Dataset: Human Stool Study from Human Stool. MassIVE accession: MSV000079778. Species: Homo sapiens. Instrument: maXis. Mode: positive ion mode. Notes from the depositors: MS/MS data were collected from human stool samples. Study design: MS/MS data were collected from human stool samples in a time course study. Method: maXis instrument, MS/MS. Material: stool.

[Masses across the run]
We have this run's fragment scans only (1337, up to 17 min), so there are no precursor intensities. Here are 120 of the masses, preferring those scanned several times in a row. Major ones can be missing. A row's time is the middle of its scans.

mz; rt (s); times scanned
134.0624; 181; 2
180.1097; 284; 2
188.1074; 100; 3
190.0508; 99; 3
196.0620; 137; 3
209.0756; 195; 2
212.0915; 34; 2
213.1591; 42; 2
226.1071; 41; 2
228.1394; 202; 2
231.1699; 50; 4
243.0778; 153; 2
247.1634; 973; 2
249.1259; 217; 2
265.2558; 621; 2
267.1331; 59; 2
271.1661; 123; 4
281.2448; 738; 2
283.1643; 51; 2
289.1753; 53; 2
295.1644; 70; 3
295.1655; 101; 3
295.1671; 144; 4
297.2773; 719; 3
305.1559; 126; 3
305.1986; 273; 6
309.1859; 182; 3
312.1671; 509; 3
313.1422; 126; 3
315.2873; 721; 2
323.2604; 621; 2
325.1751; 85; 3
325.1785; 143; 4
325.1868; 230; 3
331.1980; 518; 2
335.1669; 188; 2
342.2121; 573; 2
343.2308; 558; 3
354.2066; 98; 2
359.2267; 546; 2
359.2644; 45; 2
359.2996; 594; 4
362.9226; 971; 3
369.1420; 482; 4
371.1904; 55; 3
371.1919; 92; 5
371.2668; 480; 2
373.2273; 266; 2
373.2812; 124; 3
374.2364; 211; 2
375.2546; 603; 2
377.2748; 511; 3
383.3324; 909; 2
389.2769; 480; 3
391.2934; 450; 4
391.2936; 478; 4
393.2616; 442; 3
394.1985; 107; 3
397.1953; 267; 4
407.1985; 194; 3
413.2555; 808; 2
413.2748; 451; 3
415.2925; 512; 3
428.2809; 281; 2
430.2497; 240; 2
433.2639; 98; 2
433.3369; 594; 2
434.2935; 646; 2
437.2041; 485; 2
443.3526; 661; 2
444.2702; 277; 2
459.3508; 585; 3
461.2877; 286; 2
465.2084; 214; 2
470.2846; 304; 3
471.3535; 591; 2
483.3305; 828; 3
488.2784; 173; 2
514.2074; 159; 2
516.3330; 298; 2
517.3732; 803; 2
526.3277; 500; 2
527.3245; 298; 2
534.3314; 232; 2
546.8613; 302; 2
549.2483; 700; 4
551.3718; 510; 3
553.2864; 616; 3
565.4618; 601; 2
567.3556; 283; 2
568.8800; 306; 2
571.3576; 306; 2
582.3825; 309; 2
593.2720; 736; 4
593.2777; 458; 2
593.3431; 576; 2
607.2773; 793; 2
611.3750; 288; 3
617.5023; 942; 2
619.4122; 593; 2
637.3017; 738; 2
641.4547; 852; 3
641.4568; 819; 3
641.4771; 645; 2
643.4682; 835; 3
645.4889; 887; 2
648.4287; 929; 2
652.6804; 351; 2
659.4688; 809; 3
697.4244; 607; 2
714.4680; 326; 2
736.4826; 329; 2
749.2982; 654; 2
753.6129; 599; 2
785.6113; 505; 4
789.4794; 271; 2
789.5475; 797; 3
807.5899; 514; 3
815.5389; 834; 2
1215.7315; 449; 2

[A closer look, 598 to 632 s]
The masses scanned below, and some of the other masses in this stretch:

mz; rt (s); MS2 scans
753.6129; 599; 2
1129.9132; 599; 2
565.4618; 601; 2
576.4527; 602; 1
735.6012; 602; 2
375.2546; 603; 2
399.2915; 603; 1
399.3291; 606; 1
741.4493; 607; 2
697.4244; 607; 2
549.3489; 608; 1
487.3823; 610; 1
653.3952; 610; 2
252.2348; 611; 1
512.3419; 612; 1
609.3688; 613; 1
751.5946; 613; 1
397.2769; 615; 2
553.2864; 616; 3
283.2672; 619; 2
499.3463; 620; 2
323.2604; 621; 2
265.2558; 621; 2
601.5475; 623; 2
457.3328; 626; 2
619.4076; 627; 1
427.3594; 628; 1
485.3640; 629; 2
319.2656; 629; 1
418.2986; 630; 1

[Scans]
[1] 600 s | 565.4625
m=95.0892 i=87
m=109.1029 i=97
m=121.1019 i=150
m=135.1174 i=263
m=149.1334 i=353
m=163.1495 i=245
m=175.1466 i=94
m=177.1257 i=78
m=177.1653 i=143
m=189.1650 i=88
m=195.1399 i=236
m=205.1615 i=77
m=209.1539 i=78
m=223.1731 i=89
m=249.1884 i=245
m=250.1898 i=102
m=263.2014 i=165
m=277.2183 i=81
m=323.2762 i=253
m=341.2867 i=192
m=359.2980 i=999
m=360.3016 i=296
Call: Low-mass fragments fit 163.1495 C12H19+, 149.1334 C11H17+, 135.1174 C10H15+, 121.1019 C9H13+, 109.1029 C8H13+. No formula scored well. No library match.

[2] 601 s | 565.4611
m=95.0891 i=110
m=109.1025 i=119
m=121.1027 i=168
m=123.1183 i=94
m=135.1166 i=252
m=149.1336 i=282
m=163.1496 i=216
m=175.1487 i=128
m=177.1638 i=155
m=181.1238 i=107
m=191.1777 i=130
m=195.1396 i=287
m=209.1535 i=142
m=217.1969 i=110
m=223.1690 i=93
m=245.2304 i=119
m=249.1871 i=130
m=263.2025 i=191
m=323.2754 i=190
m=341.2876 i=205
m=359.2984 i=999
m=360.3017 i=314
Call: Low-mass fragments fit 163.1496 C12H19+, 149.1336 C11H17+, 123.1183 C9H15+, 121.1027 C9H13+, 109.1025 C8H13+. Formula candidates: C38H61O3+ 0.43. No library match.

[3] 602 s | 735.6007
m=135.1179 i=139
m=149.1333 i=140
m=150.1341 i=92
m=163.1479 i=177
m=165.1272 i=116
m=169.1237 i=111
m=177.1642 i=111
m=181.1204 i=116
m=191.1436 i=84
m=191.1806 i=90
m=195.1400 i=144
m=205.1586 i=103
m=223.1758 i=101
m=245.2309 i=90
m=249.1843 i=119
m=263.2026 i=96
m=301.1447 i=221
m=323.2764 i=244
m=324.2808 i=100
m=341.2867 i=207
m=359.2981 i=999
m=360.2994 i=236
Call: Tentative composition C48H79O5+. A better scan would help confirm this. Confidence 0.71.
Chance of each structure for C48H78O5 [M+H]+: 0.16 CC(CCC(=O)OC1CCC2(C)C(CCC3C2CCC2(C)C(C(C)CCC(=O)O)CCC32)C1)C1CCC2C3CCC4CC(O)CCC4(C)C3CCC12C; 0.03 CC(CCC(=O)OC(=O)CCC(C)C1CCC2C3CCC4CC(O)CCC4(C)C3CCC12C)C1CCC2C3CCC4CC(O)CCC4(C)C3CCC12C; 0.81 none of these
Assigned peaks: 359.2981: C24H39O2+; 341.2867: C24H37O+; 323.2764: C24H35+; 301.1447: C18H21O4+; 263.2026: C17H27O2+; 249.1843: C16H25O2+; 205.1586: C14H21O+; 195.1400: C12H19O2+; 191.1806: C14H23+; 191.1436: C13H19O+; 181.1204: C11H17O2+; 177.1642: C13H21+; 169.1237: C10H17O2+; 165.1272: C11H17O+; 163.1479: C12H19+; 149.1333: C11H17+; 135.1179: C10H15+

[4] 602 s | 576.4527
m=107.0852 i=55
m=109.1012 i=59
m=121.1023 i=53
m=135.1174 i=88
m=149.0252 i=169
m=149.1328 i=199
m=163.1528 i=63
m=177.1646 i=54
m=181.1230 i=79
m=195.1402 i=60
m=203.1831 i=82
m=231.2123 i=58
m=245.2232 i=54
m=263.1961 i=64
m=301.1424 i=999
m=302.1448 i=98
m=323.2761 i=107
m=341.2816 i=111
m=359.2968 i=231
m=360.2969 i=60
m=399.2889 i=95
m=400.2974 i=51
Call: Low-mass fragments fit 135.1174 C10H15+, 121.1023 C9H13+. No formula scored well. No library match.

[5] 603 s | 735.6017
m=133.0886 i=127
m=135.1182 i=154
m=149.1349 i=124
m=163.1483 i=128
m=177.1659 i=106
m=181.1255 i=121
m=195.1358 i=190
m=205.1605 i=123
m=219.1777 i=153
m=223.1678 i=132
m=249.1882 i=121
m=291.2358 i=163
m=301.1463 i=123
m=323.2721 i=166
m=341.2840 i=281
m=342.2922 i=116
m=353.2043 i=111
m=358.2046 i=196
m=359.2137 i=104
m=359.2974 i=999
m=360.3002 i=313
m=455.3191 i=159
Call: Low-mass fragments fit 135.1182 C10H15+. No formula scored well. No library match.

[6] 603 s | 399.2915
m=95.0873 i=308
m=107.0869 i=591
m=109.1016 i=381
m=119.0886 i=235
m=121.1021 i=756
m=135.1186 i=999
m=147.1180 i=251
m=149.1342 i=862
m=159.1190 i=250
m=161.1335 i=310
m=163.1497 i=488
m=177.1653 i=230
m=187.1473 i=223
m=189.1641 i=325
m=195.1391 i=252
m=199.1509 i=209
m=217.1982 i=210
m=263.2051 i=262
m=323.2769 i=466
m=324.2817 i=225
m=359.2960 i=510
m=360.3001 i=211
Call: [M+Na]+ of C24H40O3; probably Lithocholic acid, CC(CCC(=O)O)C1CCC2C3CCC4CC(O)CCC4(C)C3CCC12C or a near isomer. Confidence 0.83. Likely class: Steroids and steroid derivatives. A better scan would help confirm this.
Chance of each structure for C24H40O3 [M+Na]+: 0.46 Lithocholic acid, CC(CCC(=O)O)C1CCC2C3CCC4CC(O)CCC4(C)C3CCC12C; 0.09 CC(CCC(=O)O)C1CCC2C3CCC4CCCCC4(C)C3C(O)CC12C; 0.08 7alpha-Hydroxy-5beta-cholan-24-oic Acid, CC(CCC(=O)O)C1CCC2C3C(O)CC4CCCCC4(C)C3CCC12C; 0.04 CC(CCC(=O)O)C1CCC2C3CC(O)C4CCCCC4(C)C3CCC12C; 0.03 CC(CCC(=O)O)C1CCC2C3CCC4CC(O)CCC4C3CCCC12C; 0.30 none of these
Assigned peaks: 323.2769: C24H35+; 195.1391: C12H19O2+; 189.1641: C14H21+; 177.1653: C13H21+; 163.1497: C12H19+; 161.1335: C12H17+; 149.1342: C11H17+; 147.1180: C11H15+; 135.1186: C10H15+; 121.1021: C9H13+; 109.1016: C8H13+; 107.0869: C8H11+; 95.0873: C7H11+

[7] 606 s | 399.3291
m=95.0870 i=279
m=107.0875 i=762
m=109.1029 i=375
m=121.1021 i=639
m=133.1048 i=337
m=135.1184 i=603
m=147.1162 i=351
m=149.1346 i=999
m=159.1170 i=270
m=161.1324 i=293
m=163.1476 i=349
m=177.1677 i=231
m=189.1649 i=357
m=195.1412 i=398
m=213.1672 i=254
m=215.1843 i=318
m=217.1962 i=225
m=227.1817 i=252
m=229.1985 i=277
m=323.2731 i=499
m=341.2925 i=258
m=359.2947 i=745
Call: Low-mass fragments fit 135.1184 C10H15+, 121.1021 C9H13+, 109.1029 C8H13+, 95.0870 C7H11+. No formula scored well. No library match.

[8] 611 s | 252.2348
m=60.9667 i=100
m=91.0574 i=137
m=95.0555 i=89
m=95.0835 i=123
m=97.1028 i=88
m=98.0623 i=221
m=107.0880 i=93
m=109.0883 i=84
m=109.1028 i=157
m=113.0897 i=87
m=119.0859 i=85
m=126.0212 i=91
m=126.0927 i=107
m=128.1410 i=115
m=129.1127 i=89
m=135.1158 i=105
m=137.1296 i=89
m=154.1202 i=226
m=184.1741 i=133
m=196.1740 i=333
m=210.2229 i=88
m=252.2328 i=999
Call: Mass differences fit C2H2O to 210.2229, C4H8 to 196.1740, C5H8 to 184.1741. Low-mass fragments fit 109.1028 C8H13+, 97.1028 C7H13+. No formula scored well. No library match.

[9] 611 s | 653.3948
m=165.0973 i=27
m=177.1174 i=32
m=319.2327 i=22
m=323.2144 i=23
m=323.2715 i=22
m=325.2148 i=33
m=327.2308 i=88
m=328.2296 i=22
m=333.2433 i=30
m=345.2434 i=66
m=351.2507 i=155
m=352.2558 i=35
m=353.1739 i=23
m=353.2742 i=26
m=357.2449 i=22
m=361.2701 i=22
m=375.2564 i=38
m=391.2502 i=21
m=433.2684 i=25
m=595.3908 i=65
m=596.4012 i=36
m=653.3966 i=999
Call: No formula scored well. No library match.

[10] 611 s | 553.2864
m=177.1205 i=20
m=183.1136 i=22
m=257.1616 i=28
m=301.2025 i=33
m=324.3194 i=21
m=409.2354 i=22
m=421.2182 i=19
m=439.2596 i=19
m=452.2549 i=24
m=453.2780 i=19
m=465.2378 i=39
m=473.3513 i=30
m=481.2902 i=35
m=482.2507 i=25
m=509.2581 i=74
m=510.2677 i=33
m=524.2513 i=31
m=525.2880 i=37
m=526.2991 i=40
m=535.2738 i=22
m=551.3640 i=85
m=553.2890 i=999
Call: Mass differences fit H2O to 535.2738, CO to 525.2880. No formula scored well. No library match.

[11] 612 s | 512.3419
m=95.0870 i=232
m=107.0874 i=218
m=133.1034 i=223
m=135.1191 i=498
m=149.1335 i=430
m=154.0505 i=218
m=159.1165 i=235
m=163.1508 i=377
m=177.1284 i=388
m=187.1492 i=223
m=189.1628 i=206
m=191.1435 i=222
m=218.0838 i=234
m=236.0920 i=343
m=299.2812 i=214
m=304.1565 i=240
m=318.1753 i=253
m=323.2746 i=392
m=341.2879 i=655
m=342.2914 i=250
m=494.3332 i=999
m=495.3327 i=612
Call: C31H46NO5+; most likely C31H45NO5 as [M+H]+. No structure assigned. Confidence 0.96. Likely class: Steroids and steroid derivatives.
Chance of each structure for C31H45NO5 [M+H]+: 0.20 CC(CCC(=O)Nc1ccc(O)c(C(=O)O)c1)C1CCC2C3CCC4CC(O)CCC4(C)C3CCC12C (in silico); 0.05 CC(CCC(=O)Nc1ccc(O)c(C(=O)O)c1)C1CCC2C3C(O)CC4CCCCC4(C)C3CCC12C; 0.75 none of these
Assigned peaks: 341.2879: C24H37O+; 323.2746: C24H35+; 304.1565: C17H22NO4+; 236.0920: C12H14NO4+; 218.0838: C12H12NO3+; 191.1435: C13H19O+; 189.1628: C14H21+; 187.1492: C14H19+; 177.1284: C12H17O+; 159.1165: C12H15+; 154.0505: C7H8NO3+; 149.1335: C11H17+; 107.0874: C8H11+; 95.0870: C7H11+

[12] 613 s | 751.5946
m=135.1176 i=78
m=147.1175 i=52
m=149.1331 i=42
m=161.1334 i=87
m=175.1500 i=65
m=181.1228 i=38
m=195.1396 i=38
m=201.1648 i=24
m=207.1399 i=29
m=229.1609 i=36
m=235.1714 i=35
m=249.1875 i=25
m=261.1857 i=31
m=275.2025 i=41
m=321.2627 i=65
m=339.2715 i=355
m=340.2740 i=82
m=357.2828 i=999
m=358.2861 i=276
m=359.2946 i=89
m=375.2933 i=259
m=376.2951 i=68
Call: Tentative composition C48H79O6+. A better scan would help confirm this. Confidence 0.74.
Assigned peaks: 375.2933: C24H39O3+; 359.2946: C24H39O2+; 357.2828: C24H37O2+; 339.2715: C24H35O+; 321.2627: C17H37O5+; 275.2025: C18H27O2+; 175.1500: C13H19+; 161.1334: C12H17+; 149.1331: C11H17+; 147.1175: C11H15+; 135.1176: C10H15+

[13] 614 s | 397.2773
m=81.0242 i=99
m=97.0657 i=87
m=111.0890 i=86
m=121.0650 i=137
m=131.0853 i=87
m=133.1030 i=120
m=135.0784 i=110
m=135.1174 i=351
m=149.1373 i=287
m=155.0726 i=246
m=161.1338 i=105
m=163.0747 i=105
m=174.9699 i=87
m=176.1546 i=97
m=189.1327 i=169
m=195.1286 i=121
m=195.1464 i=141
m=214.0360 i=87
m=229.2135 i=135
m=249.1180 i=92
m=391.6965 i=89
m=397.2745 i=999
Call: Low-mass fragments fit 135.1174 C10H15+. No formula scored well. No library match.

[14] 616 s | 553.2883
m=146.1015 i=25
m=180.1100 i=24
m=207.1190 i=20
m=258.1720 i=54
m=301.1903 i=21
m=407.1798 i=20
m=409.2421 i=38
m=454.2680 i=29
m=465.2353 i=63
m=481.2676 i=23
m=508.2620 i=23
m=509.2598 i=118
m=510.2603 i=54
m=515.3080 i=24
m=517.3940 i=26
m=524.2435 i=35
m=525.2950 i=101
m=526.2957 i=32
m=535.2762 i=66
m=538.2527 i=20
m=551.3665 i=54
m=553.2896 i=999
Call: Mass differences fit H2O to 535.2762, CO to 525.2950. Formula candidates: C29H42N2NaO7+ 0.10. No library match.

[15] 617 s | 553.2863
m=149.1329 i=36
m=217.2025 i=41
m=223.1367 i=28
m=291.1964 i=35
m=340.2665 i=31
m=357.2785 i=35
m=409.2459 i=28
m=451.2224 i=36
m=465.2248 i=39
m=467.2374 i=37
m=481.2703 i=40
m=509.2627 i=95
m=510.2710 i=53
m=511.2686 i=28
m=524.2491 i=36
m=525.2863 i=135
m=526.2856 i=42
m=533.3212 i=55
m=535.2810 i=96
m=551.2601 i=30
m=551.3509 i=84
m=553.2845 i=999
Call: Mass differences fit H2O to 535.2810. No formula scored well. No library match.

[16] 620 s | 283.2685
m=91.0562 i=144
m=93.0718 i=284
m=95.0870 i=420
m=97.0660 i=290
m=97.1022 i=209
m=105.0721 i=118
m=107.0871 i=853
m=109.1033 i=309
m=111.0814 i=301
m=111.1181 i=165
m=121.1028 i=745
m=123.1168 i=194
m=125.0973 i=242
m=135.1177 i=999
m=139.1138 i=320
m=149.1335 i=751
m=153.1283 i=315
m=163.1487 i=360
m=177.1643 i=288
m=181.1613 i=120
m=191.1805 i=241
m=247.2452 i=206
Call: No formula scored well. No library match.

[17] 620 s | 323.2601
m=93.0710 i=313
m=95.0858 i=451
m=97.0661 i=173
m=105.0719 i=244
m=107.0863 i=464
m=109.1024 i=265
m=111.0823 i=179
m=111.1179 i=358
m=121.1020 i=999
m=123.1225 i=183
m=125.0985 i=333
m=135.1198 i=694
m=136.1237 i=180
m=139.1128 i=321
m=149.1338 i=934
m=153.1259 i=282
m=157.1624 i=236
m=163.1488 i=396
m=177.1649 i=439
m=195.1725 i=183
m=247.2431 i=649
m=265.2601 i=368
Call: Tentative composition C20H35O3+. A better scan would help confirm this. Confidence 0.77.
Assigned peaks: 247.2431: C18H31+ (loss of C2H4O3); 195.1725: C13H23O+; 177.1649: C13H21+; 163.1488: C12H19+; 153.1259: C10H17O+; 149.1338: C11H17+; 139.1128: C9H15O+; 121.1020: C9H13+; 111.1179: C8H15+; 111.0823: C7H11O+; 109.1024: C8H13+; 107.0863: C8H11+; 97.0661: C6H9O+; 95.0858: C7H11+; 93.0710: C7H9+

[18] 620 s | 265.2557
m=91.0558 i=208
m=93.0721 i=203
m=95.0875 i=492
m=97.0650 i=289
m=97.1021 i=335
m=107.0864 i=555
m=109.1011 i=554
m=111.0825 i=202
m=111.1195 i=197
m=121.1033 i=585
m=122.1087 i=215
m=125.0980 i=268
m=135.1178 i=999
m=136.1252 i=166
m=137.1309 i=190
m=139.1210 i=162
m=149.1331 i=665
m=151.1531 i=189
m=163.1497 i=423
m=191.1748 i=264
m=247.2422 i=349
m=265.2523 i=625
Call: C18H33O+; most likely C18H34O2 as [M+H-H2O]+. No structure assigned. A better scan would help confirm this. Confidence 0.76.
Assigned peaks: 265.2523: precursor; 247.2422: C18H31+ (loss of H2O); 163.1497: C12H19+; 149.1331: C11H17+; 137.1309: C10H17+; 135.1178: C10H15+; 125.0980: C8H13O+; 109.1011: C8H13+; 107.0864: C8H11+; 97.1021: C7H13+; 97.0650: C6H9O+; 91.0558: C7H7+

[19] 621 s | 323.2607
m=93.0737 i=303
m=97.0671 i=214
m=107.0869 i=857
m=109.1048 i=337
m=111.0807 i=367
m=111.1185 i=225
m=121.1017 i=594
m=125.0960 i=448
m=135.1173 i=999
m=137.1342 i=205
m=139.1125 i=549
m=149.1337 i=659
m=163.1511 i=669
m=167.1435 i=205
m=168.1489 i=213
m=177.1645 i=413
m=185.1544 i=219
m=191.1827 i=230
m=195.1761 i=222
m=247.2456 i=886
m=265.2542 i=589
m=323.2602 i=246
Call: Tentative composition C20H35O3+. A better scan would help confirm this. Confidence 0.76.
Assigned peaks: 323.2602: precursor; 265.2542: C18H33O+ (loss of C2H2O2); 195.1761: C13H23O+; 185.1544: C11H21O2+; 177.1645: C13H21+; 167.1435: C11H19O+; 149.1337: C11H17+; 139.1125: C9H15O+; 137.1342: C10H17+; 135.1173: C10H15+; 125.0960: C8H13O+; 121.1017: C9H13+; 111.1185: C8H15+; 111.0807: C7H11O+; 107.0869: C8H11+

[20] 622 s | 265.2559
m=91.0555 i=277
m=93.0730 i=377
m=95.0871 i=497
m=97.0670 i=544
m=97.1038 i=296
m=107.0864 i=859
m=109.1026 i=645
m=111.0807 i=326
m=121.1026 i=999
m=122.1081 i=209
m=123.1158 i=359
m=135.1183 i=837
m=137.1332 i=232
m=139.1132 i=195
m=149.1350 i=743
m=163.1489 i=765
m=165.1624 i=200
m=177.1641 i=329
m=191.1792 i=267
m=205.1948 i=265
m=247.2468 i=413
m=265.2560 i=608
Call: Tentative composition C18H33O+. Confidence 0.80.
Assigned peaks: 205.1948: C15H25+ (loss of C3H8O); 191.1792: C14H23+ (loss of C4H10O); 177.1641: C13H21+ (loss of C5H12O); 165.1624: C12H21+; 163.1489: C12H19+; 139.1132: C9H15O+; 137.1332: C10H17+; 135.1183: C10H15+; 123.1158: C9H15+; 121.1026: C9H13+; 111.0807: C7H11O+; 109.1026: C8H13+; 107.0864: C8H11+; 95.0871: C7H11+; 91.0555: C7H7+

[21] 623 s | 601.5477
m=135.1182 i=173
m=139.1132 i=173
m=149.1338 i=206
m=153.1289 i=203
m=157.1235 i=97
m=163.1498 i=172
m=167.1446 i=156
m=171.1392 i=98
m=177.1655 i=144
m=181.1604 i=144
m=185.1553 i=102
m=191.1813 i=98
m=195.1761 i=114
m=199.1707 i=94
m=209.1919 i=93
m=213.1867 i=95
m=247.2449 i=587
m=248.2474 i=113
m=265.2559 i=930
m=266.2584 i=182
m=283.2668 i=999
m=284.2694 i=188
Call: Low-mass fragments fit 163.1498 C12H19+, 149.1338 C11H17+, 135.1182 C10H15+. No formula scored well. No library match.

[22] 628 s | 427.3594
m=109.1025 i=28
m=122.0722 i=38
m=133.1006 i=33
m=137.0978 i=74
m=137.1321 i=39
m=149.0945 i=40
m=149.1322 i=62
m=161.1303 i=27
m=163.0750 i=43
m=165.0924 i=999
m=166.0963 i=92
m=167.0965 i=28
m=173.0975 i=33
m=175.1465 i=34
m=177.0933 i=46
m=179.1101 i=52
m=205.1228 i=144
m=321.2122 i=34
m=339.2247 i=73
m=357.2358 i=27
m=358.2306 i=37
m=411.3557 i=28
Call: Tentative composition C29H47O2+. Confidence 0.78.
Assigned peaks: 205.1228: C13H17O2+; 165.0924: C10H13O2+; 163.0750: C10H11O2+; 149.1322: C11H17+; 149.0945: C10H13O+; 137.0978: C9H13O+

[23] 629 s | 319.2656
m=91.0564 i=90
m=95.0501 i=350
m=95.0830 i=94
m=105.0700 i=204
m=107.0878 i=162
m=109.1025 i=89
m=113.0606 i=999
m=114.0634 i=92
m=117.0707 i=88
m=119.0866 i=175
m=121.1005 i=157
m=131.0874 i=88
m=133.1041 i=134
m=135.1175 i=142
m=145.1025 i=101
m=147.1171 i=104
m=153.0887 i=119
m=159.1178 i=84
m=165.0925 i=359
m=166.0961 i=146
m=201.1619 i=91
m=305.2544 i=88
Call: Low-mass fragments fit 135.1175 C10H15+, 109.1025 C8H13+. Formula candidates: C21H35O2+ 0.31. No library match.

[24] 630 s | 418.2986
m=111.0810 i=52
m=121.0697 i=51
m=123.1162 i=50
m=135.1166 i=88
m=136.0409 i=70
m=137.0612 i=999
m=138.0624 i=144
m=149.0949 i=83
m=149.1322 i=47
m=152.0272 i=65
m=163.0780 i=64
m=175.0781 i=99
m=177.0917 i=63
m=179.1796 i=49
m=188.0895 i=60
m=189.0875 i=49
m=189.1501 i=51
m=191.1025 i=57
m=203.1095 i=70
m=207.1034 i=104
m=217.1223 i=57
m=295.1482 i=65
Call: Tentative composition C25H40NO4+. Confidence 0.53.
Assigned peaks: 217.1223: C14H17O2+; 207.1034: C12H15O3+; 189.1501: C10H21O3+; 179.1796: C13H23+; 177.0917: C11H13O2+; 149.1322: C11H17+; 149.0949: C10H13O+; 137.0612: C8H9O2+; 136.0409: C7H6NO2+; 135.1166: C10H15+; 123.1162: C9H15+; 111.0810: C7H11O+

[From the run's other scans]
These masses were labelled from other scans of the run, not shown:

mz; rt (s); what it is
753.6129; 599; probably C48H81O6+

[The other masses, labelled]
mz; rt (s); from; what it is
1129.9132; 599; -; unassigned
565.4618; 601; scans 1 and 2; unassigned
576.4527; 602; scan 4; unassigned
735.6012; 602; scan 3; tentatively C48H79O5+
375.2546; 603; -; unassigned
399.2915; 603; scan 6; likely Lithocholic acid or an isomer, C24H40O3 [M+Na]+
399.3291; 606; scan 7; unassigned
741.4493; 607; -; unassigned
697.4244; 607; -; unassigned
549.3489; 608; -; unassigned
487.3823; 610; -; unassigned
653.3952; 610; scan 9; unassigned
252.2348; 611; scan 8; unassigned
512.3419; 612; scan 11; probably C31H45NO5 [M+H]+
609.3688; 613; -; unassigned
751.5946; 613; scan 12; tentatively C48H79O6+
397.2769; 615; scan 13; unassigned
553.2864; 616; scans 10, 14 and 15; unassigned
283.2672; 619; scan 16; unassigned
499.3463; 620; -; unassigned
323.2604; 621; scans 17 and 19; tentatively C20H35O3+
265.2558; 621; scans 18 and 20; probably C18H34O2 [M+H-H2O]+
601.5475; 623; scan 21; unassigned
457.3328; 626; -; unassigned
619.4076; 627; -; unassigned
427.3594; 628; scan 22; tentatively C29H47O2+
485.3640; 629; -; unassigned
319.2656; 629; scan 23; unassigned
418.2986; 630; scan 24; tentatively C25H40NO4+